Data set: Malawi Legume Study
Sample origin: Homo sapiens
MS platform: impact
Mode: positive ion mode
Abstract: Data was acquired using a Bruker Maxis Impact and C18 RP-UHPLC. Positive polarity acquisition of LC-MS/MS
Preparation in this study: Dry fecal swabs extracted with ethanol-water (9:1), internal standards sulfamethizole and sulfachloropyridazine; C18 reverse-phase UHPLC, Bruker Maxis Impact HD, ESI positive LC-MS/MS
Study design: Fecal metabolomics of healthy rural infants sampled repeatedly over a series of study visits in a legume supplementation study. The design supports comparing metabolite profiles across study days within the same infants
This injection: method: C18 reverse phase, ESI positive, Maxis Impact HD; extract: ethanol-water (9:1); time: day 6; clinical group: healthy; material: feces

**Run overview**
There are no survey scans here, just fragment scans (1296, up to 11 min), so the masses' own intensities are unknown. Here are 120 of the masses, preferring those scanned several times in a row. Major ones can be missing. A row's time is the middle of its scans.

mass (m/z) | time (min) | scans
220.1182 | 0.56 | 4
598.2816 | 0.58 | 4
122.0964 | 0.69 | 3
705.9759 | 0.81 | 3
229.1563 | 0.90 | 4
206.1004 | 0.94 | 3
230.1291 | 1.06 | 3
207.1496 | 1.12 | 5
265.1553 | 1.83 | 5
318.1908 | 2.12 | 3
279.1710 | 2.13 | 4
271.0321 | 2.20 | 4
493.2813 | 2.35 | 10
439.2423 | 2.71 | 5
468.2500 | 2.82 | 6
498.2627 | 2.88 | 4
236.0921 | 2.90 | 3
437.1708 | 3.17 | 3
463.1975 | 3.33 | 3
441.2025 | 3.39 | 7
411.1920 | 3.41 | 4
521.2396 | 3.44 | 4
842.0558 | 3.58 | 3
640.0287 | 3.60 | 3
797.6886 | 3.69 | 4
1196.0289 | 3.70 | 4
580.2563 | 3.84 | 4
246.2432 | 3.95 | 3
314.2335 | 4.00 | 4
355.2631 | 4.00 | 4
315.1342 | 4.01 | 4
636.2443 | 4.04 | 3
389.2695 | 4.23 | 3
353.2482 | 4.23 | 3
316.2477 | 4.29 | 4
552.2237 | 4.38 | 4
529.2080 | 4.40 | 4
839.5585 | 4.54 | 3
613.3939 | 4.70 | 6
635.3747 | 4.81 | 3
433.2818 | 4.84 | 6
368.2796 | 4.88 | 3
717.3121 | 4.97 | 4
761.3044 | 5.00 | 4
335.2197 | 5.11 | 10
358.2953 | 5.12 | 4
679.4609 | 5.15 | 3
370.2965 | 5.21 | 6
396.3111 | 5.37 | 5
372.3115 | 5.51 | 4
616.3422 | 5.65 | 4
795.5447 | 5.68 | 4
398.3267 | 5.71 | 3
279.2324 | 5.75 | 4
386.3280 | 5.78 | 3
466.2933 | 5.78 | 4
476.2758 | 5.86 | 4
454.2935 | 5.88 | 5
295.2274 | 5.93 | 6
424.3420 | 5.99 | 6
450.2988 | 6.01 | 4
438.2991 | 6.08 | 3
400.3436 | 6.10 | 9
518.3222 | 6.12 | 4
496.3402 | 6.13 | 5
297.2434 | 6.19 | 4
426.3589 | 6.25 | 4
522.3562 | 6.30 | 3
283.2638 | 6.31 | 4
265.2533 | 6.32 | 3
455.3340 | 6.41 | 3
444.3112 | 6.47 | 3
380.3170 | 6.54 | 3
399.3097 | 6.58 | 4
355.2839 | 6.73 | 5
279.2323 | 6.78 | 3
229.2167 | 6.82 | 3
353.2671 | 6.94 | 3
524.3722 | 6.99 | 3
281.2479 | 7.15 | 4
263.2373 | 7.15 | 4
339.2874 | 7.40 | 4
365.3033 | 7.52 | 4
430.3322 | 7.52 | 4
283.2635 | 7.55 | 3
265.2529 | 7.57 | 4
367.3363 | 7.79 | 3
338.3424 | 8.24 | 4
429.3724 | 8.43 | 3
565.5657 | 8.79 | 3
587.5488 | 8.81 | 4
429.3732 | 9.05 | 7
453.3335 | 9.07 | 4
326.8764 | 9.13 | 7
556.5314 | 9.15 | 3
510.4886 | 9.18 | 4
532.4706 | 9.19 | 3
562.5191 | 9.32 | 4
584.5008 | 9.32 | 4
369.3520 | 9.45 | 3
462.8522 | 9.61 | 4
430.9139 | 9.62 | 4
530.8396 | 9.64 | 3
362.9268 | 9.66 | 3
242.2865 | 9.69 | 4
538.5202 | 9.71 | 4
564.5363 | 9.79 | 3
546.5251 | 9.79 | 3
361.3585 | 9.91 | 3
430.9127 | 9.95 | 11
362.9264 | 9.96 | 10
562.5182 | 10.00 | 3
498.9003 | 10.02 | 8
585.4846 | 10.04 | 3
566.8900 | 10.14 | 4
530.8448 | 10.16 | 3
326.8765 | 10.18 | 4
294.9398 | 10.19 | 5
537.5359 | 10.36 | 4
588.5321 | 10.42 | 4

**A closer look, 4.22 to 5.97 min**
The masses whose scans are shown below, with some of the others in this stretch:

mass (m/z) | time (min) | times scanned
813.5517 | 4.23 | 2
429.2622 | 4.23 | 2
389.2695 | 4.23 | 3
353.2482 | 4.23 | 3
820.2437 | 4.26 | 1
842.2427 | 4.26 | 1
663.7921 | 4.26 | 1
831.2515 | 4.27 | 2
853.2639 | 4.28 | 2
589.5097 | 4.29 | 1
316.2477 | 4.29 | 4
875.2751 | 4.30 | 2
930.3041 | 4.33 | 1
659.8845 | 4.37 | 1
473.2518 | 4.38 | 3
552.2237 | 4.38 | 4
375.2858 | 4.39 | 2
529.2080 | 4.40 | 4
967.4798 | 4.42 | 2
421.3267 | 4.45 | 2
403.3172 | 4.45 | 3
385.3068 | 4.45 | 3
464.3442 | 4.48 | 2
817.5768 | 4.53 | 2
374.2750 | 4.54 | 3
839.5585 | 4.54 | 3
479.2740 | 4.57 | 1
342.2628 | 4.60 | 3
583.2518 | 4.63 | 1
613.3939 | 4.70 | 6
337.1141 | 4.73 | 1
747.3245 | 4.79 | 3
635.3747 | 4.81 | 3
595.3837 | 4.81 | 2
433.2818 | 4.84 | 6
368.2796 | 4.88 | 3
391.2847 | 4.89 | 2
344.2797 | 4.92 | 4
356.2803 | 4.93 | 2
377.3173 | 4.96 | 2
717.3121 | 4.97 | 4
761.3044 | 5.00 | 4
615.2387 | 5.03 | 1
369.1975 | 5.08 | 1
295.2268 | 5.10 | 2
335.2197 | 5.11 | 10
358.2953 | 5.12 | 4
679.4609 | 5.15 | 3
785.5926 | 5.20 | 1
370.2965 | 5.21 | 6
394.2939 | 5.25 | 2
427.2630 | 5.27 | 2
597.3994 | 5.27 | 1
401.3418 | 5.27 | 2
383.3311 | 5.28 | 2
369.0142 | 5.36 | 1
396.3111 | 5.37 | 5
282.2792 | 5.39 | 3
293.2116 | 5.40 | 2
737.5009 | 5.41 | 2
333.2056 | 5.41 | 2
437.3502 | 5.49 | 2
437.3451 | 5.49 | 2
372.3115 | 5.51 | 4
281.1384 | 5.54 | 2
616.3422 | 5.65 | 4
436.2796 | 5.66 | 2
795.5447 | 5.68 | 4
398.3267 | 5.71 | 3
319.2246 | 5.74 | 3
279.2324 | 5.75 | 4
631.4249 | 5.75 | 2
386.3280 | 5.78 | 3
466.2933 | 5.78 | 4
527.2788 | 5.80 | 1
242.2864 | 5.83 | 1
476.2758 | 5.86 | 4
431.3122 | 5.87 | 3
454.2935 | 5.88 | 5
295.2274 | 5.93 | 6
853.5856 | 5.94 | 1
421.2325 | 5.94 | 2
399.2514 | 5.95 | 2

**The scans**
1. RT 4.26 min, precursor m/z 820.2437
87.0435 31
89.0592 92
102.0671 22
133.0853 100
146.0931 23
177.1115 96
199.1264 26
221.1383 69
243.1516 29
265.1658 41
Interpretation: Fragments with one fitting formula: 133.0853 C6H13O3+, 89.0592 C4H9O2+, 87.0435 C4H7O2+. Possible markers: 133.0853 (polyethylene glycol unit), 89.0592 (polyethylene glycol unit). No formula scored well. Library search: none.

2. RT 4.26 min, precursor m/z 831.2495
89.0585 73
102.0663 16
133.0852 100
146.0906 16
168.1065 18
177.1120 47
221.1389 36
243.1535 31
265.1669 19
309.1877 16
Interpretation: Fragments with one fitting formula: 133.0852 C6H13O3+, 102.0663 C3H8N3O+. Possible markers: 133.0852 (polyethylene glycol unit). No formula scored well. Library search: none.

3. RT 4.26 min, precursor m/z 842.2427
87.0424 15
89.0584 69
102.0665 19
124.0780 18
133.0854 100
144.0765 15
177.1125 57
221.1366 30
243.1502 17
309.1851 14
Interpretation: Fragments with one fitting formula: 144.0765 C5H10N3O2+, 133.0854 C6H13O3+. Possible markers: 133.0854 (polyethylene glycol unit). No formula scored well. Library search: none.

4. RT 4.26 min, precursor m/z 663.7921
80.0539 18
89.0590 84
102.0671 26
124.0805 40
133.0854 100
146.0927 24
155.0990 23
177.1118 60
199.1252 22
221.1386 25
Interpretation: Fragments with one fitting formula: 133.0854 C6H13O3+, 89.0590 C4H9O2+. Possible markers: 133.0854 (polyethylene glycol unit), 89.0590 (polyethylene glycol unit). No formula scored well. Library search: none.

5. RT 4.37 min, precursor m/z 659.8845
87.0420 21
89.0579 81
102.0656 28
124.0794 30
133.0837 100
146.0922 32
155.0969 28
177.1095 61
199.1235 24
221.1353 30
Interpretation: Fragments with one fitting formula: 146.0922 C5H12N3O2+, 102.0656 C3H8N3O+. No formula scored well. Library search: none.

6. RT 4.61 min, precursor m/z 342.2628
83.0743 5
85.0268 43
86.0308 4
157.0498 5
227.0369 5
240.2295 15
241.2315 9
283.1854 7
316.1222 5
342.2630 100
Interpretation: Composition C19H36NO4+; not identified further. A better scan would help confirm this.

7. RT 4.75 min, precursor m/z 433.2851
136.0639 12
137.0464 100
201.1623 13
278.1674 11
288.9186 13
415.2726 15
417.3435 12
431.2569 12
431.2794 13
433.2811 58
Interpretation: Neutral losses: H2O to 415.2726. No formula scored well. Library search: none.

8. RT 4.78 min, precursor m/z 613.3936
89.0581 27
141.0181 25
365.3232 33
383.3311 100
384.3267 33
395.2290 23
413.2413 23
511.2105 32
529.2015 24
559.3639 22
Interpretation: Composition C33H57O10+; not identified further. A better scan would help confirm this.

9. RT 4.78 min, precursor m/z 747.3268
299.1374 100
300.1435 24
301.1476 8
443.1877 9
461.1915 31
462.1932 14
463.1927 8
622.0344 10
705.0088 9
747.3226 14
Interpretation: Ion formula probably C39H47N4O11+. A better scan would help confirm this.
Ranked candidates for C39H46N4O11 [M+H]+:
- C=CC1=C(C)C(=Cc2[nH]c(Cc3[nH]c(C=C4NC(=O)C(C)=C4C=C)c(C)c3CCC(=O)OCC3OC(O)C(O)C(O)C3O)c(CCC(=O)O)c2C)NC1=O 0.25
- C=CC1=C(C)C(=Cc2[nH]c(Cc3[nH]c(C=C4NC(=O)C(C)=C4C=C)c(C)c3CCC(=O)O)c(CCC(=O)OC3OC(CO)C(O)C(O)C3O)c2C)NC1=O 0.13
- other 0.62
Peak assignments:
- 747.3226 precursor
- 461.1915 C23H29N2O8+
- 299.1374 C17H19N2O3+

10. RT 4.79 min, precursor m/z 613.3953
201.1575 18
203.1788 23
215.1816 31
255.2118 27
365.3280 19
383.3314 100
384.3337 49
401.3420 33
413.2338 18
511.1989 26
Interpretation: C33H57O10+; most likely C33H56O10 as [M+H]+. No structure assigned.

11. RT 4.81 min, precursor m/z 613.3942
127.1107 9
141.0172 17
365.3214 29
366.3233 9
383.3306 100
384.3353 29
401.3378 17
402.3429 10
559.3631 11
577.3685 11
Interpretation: Ion formula probably C33H57O10+. A better scan would help confirm this.
Ranked candidates for C33H56O10 [M+H]+:
- cholestane-3,7,12,25-tetrol-3-glucuronide, CC(CCCC(C)(C)O)C1CCC2C3C(O)CC4CC(OC5OC(C(=O)O)C(O)C(O)C5O)CCC4(C)C3CC(O)C12C 0.12
- other 0.88
Peak assignments:
- 559.3631 C33H51O7+ (loss of 3 H2O)
- 383.3306 C27H43O+
- 141.0172 C6H5O4+
- 127.1107 C8H15O+

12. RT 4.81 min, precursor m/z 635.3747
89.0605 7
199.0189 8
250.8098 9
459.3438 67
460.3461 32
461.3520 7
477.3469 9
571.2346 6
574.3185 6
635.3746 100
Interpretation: Ion formula probably C33H56NaO10+. A better scan would help confirm this.
Peak assignments:
- 635.3746 precursor
- 459.3438 C27H48NaO4+

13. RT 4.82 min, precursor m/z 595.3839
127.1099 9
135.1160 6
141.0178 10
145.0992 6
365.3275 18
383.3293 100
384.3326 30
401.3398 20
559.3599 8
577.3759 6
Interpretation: C33H55O9+; most likely C33H54O9 as [M+H]+. No structure assigned. Likely class: Steroids and steroid derivatives.
Peak assignments:
- 559.3599 C33H51O7+ (loss of 2 H2O)
- 401.3398 C27H45O2+
- 383.3293 C27H43O+
- 141.0178 C6H5O4+
- 135.1160 C10H15+

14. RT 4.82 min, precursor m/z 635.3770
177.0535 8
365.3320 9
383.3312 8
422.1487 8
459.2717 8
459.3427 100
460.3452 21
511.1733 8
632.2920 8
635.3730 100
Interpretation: C33H56NaO10+; most likely C33H56O10 as [M+Na]+. No structure assigned. Likely class: Steroids and steroid derivatives.
Peak assignments:
- 635.3730 precursor
- 459.3427 C27H48NaO4+
- 459.2717 C25H40NaO6+
- 177.0535 C10H9O3+

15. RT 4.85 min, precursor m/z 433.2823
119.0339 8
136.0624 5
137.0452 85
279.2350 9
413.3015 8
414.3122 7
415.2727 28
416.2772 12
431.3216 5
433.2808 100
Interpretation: Fragments with one fitting formula: 137.0452 C5H5N4O+, 119.0339 C4H7O4+. No formula scored well. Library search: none.

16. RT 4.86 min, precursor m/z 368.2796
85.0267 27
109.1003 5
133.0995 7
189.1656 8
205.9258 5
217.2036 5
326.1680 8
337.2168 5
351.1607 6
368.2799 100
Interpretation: Ion formula probably C21H38NO4+.

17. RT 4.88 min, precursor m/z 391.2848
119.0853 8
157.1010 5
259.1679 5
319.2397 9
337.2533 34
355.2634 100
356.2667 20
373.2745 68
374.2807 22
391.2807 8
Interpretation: Composition C24H39O4+; not identified further.

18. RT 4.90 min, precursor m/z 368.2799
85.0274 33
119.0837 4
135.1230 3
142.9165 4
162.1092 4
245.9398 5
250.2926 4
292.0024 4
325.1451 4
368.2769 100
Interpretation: Composition C21H38NO4+; not identified further.

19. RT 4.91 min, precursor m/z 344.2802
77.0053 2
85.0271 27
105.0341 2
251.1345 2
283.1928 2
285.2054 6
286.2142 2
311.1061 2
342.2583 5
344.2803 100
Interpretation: Composition C19H38NO4+; not identified further.

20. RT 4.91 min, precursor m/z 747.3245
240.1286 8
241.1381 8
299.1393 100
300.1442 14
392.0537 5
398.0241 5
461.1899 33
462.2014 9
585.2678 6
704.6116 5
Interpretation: Ion formula probably C39H47N4O11+.

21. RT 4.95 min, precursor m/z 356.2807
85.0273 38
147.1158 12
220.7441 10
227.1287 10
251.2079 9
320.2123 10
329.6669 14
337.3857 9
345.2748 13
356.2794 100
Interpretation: Ion formula probably C20H38NO4+. A better scan would help confirm this.

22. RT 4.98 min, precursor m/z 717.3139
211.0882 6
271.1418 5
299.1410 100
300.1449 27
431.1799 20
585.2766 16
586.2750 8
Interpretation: Ion formula probably C38H45N4O10+. A better scan would help confirm this.
Ranked candidates for C38H44N4O10 [M+H]+:
- C=CC1=C(C)C(=Cc2[nH]c(Cc3[nH]c(C=C4NC(=O)C(C)=C4C=C)c(C)c3CCC(=O)O)c(CCC(=O)OC3OCC(O)C(O)C3O)c2C)NC1=O 0.25
- other 0.75
Peak assignments:
- 586.2750 C30H40N3O9+
- 431.1799 C22H27N2O7+
- 299.1410 C20H17N3+•

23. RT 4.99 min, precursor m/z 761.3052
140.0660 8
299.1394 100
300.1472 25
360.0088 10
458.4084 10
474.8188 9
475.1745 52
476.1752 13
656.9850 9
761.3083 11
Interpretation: Ion formula probably C39H45N4O12+. A better scan would help confirm this.

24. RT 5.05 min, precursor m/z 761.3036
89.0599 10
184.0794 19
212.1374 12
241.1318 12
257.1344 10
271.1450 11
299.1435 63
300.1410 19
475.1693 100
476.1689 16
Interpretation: C39H45N4O12+; most likely C39H44N4O12 as [M+H]+. No structure assigned. Likely class: Tetrapyrroles and derivatives.
Ranked candidates for C39H44N4O12 [M+H]+:
- Bilirubin glucuronide, C=CC1=C(C)C(=Cc2[nH]c(Cc3[nH]c(C=C4NC(=O)C(C)=C4C=C)c(C)c3CCC(=O)O)c(CCC(=O)OC3OC(C(=O)O)C(O)C(O)C3O)c2C)NC1=O 0.15
- mono(glucosyluronic acid)bilirubin, C=CC1=C(C)C(=Cc2[nH]c(Cc3[nH]c(C=C4NC(=O)C(C)=C4C=C)c(C)c3CCC(=O)OC3OC(C(=O)O)C(O)C(O)C3O)c(CCC(=O)O)c2C)NC1=O 0.10
- C=CC1=C(C)C(=CC2=NC(Cc3[nH]c(C=C4NC(=O)C(C)=C4C=C)c(C)c3CCC(=O)OC3OC(C(=O)O)C(O)C(O)C3O)C(CCC(=O)O)=C2C)NC1=O 0.06
- C=CC1=C(C)C(=Cc2[nH]c(Cc3[nH]c(C=C4NC(=O)C(C)=C4C=C)c(C)c3CCC(=O)O)c(CCC(=O)OC3C(O)OC(C(=O)O)C(O)C3O)c2C)NC1=O 0.05
- other 0.64
Peak assignments:
- 476.1689 C27H26NO7+
- 475.1693 C23H27N2O9+
- 299.1435 C10H23N2O8+
- 257.1344 C8H21N2O7+
- 89.0599 C4H9O2+

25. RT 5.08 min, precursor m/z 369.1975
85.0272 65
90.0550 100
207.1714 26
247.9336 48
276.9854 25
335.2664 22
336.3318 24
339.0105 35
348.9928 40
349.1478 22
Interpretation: Fragments with one fitting formula: 90.0550 C3H8NO2+. No formula scored well. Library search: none.

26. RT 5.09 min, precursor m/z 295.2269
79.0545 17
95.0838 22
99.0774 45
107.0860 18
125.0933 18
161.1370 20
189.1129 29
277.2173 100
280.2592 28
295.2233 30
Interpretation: Composition C18H31O3+; not identified further. Much of the strong signal is not assigned to this ion.

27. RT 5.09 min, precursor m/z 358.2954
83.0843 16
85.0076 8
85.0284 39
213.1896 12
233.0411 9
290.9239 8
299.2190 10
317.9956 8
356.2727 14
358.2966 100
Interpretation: Fragments with one fitting formula: 85.0284 C4H5O2+. No formula scored well. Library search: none.

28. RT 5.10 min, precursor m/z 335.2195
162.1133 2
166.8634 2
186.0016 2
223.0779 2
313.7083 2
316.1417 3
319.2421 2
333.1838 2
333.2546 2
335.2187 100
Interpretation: Ion formula probably C18H32NaO4+. A better scan would help confirm this.

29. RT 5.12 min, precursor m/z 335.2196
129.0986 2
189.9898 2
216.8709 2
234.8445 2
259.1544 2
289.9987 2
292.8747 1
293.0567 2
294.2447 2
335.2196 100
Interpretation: Ion formula probably C18H32NaO4+. A better scan would help confirm this.

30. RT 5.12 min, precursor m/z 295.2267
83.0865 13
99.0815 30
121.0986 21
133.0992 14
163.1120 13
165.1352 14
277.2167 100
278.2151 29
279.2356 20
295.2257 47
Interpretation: Composition C18H31O3+; not identified further.

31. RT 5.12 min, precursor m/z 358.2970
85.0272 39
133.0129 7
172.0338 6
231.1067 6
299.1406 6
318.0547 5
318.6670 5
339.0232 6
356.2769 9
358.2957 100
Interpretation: Ion formula probably C20H40NO4+. A better scan would help confirm this.

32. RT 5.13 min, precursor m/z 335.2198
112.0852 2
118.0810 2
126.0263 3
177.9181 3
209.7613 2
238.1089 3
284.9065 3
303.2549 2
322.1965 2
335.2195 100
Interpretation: Ion formula probably C18H32NaO4+. A better scan would help confirm this.

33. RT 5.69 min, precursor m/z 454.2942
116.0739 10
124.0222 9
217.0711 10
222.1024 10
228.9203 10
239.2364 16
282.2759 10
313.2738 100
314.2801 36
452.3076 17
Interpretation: LPE 16:0, C21H44NO7P, [M+H]+; lysophosphatidylethanolamine by its class-specific fragments. The spectrum gives chain length, not branching or attachment site.
Peak assignments:
- 313.2738 C19H37O3+
- 239.2364 C16H31O+

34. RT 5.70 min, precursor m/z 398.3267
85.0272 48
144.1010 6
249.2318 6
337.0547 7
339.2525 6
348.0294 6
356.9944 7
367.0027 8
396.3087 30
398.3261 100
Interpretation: [M+H]+ of CAR 16:1, C23H43NO4 (rule-based lipid annotation). The chain is known only by its carbons and double bonds.
Peak assignments:
- 398.3261 precursor
- 339.2525 C20H35O4+ (loss of C3H9N)
- 144.1010 C7H14NO2+
- 85.0272 C4H5O2+

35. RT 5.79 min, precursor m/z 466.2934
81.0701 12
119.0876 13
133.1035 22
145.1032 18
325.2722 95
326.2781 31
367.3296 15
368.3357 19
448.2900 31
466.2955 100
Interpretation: Level 3: LPE 17:1 | C22H44NO7P | [M+H]+.
Peak assignments:
- 466.2955 precursor
- 325.2722 C20H37O3+
- 81.0701 C6H9+

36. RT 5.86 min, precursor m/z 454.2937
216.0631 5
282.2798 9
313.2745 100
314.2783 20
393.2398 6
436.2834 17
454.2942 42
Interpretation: [M+H]+ of LPE 16:0, C21H44NO7P (rule-based lipid annotation).
Peak assignments:
- 454.2942 precursor
- 393.2398 C19H38O6P+ (loss of C2H7NO)
- 216.0631 C5H15NO6P+

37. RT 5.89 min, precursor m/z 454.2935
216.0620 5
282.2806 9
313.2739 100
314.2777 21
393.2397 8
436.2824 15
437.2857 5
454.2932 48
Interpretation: [M+H]+ of LPE 16:0, C21H44NO7P (rule-based lipid annotation).
Peak assignments:
- 454.2932 precursor
- 436.2824 C21H43NO6P+ (loss of H2O)
- 393.2397 C19H38O6P+ (loss of C2H7NO)
- 313.2739 C19H37O3+
- 216.0620 C5H15NO6P+

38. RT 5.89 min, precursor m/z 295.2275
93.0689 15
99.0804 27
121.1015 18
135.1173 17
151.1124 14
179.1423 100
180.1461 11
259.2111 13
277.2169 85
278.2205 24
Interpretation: [M+H]+ of FA 18:3;O, C18H30O3; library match, given at the level the spectrum supports.
Peak assignments:
- 179.1423 C12H19O+
- 135.1173 C10H15+
- 121.1015 C9H13+
- 99.0804 C6H11O+
- 93.0689 C7H9+

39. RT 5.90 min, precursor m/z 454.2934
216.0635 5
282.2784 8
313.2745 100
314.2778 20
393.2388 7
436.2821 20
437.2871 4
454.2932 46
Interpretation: Fragments are those of a lysophosphatidylethanolamine. Mass fits LPE 16:0, C21H44NO7P, as [M+H]+.
Peak assignments:
- 454.2932 precursor
- 436.2821 C21H43NO6P+ (loss of H2O)
- 393.2388 C19H38O6P+ (loss of C2H7NO)
- 282.2784 C18H36NO+
- 216.0635 C5H15NO6P+

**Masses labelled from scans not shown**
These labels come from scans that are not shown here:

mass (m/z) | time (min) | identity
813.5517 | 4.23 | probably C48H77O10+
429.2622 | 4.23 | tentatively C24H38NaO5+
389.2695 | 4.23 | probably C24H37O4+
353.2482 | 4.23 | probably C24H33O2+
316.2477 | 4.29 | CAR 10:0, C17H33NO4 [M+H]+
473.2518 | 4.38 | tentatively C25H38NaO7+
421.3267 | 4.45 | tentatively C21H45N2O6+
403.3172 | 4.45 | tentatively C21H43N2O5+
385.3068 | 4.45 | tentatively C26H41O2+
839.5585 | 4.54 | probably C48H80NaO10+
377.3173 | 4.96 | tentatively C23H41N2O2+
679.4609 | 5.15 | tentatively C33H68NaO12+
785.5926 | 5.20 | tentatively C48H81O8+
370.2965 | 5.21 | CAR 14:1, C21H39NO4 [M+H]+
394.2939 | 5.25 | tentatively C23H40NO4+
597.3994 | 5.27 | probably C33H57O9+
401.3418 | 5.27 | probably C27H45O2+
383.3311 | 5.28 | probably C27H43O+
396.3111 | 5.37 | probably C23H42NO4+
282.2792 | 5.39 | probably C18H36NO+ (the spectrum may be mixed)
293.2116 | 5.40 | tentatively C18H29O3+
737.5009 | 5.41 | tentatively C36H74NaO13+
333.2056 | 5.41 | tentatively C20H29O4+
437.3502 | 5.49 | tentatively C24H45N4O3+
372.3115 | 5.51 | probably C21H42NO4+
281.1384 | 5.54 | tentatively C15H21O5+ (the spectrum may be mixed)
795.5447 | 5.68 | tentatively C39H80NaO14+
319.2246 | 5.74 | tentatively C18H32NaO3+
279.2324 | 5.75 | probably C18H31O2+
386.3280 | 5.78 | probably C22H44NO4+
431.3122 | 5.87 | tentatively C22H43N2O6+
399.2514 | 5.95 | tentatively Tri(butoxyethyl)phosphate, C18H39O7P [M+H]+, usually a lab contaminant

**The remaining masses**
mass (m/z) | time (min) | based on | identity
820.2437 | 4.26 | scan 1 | no label
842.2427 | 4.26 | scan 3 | no label
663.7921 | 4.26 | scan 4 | no label
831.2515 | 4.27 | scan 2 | no label
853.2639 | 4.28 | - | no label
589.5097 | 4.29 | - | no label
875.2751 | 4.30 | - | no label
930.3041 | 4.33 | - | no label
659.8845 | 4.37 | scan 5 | no label
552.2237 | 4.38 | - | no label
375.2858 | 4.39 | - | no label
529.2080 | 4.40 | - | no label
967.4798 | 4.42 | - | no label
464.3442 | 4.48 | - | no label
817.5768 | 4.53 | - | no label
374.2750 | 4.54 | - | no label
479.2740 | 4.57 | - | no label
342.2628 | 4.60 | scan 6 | probably C19H36NO4+
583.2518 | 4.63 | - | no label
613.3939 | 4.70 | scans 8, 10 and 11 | probably C33H56O10 [M+H]+
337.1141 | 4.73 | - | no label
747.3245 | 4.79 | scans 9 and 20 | tentatively C39H47N4O11+
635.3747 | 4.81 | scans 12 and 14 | probably C33H56O10 [M+Na]+
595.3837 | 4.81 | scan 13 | probably C33H54O9 [M+H]+
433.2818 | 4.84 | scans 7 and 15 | no label
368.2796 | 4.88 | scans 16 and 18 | tentatively C21H38NO4+
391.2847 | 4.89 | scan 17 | probably C24H39O4+
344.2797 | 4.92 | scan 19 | probably C19H38NO4+
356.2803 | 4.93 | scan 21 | tentatively C20H38NO4+
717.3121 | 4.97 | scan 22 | tentatively C38H45N4O10+
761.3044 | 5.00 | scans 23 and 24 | probably C39H44N4O12 [M+H]+
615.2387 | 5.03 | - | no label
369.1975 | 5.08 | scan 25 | no label
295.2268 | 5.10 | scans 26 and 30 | probably C18H31O3+ (the spectrum may be mixed)
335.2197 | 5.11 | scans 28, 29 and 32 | tentatively C18H32NaO4+
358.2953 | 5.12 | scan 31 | tentatively C20H40NO4+
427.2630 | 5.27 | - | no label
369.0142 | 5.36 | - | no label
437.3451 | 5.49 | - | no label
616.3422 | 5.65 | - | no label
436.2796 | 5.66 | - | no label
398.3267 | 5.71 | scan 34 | CAR 16:1, C23H43NO4 [M+H]+
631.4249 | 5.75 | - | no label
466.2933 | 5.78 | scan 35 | LPE 17:1, C22H44NO7P [M+H]+
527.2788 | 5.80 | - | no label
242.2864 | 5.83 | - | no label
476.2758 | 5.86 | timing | probably [M+Na]+ of the molecule that gives 454.2935 (LPE 16:0)
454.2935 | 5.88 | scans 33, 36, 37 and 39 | LPE 16:0, C21H44NO7P [M+H]+
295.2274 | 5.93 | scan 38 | putatively FA 18:3;O, C18H30O3 [M+H]+
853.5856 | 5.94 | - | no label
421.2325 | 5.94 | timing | probably [M+Na]+ of the molecule that gives 399.2514 (tentatively Tri(butoxyethyl)phosphate), usually a lab contaminant

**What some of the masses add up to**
- At 5.88 min, 2 masses probably come from one molecule, LPE 16:0 (C21H44NO7P): 454.2935 [M+H]+ and 476.2758 [M+Na]+.
- At 5.95 min, 2 masses probably come from one molecule, tentatively Tri(butoxyethyl)phosphate (C18H39O7P), usually a lab contaminant: 399.2514 [M+H]+ and 421.2325 [M+Na]+.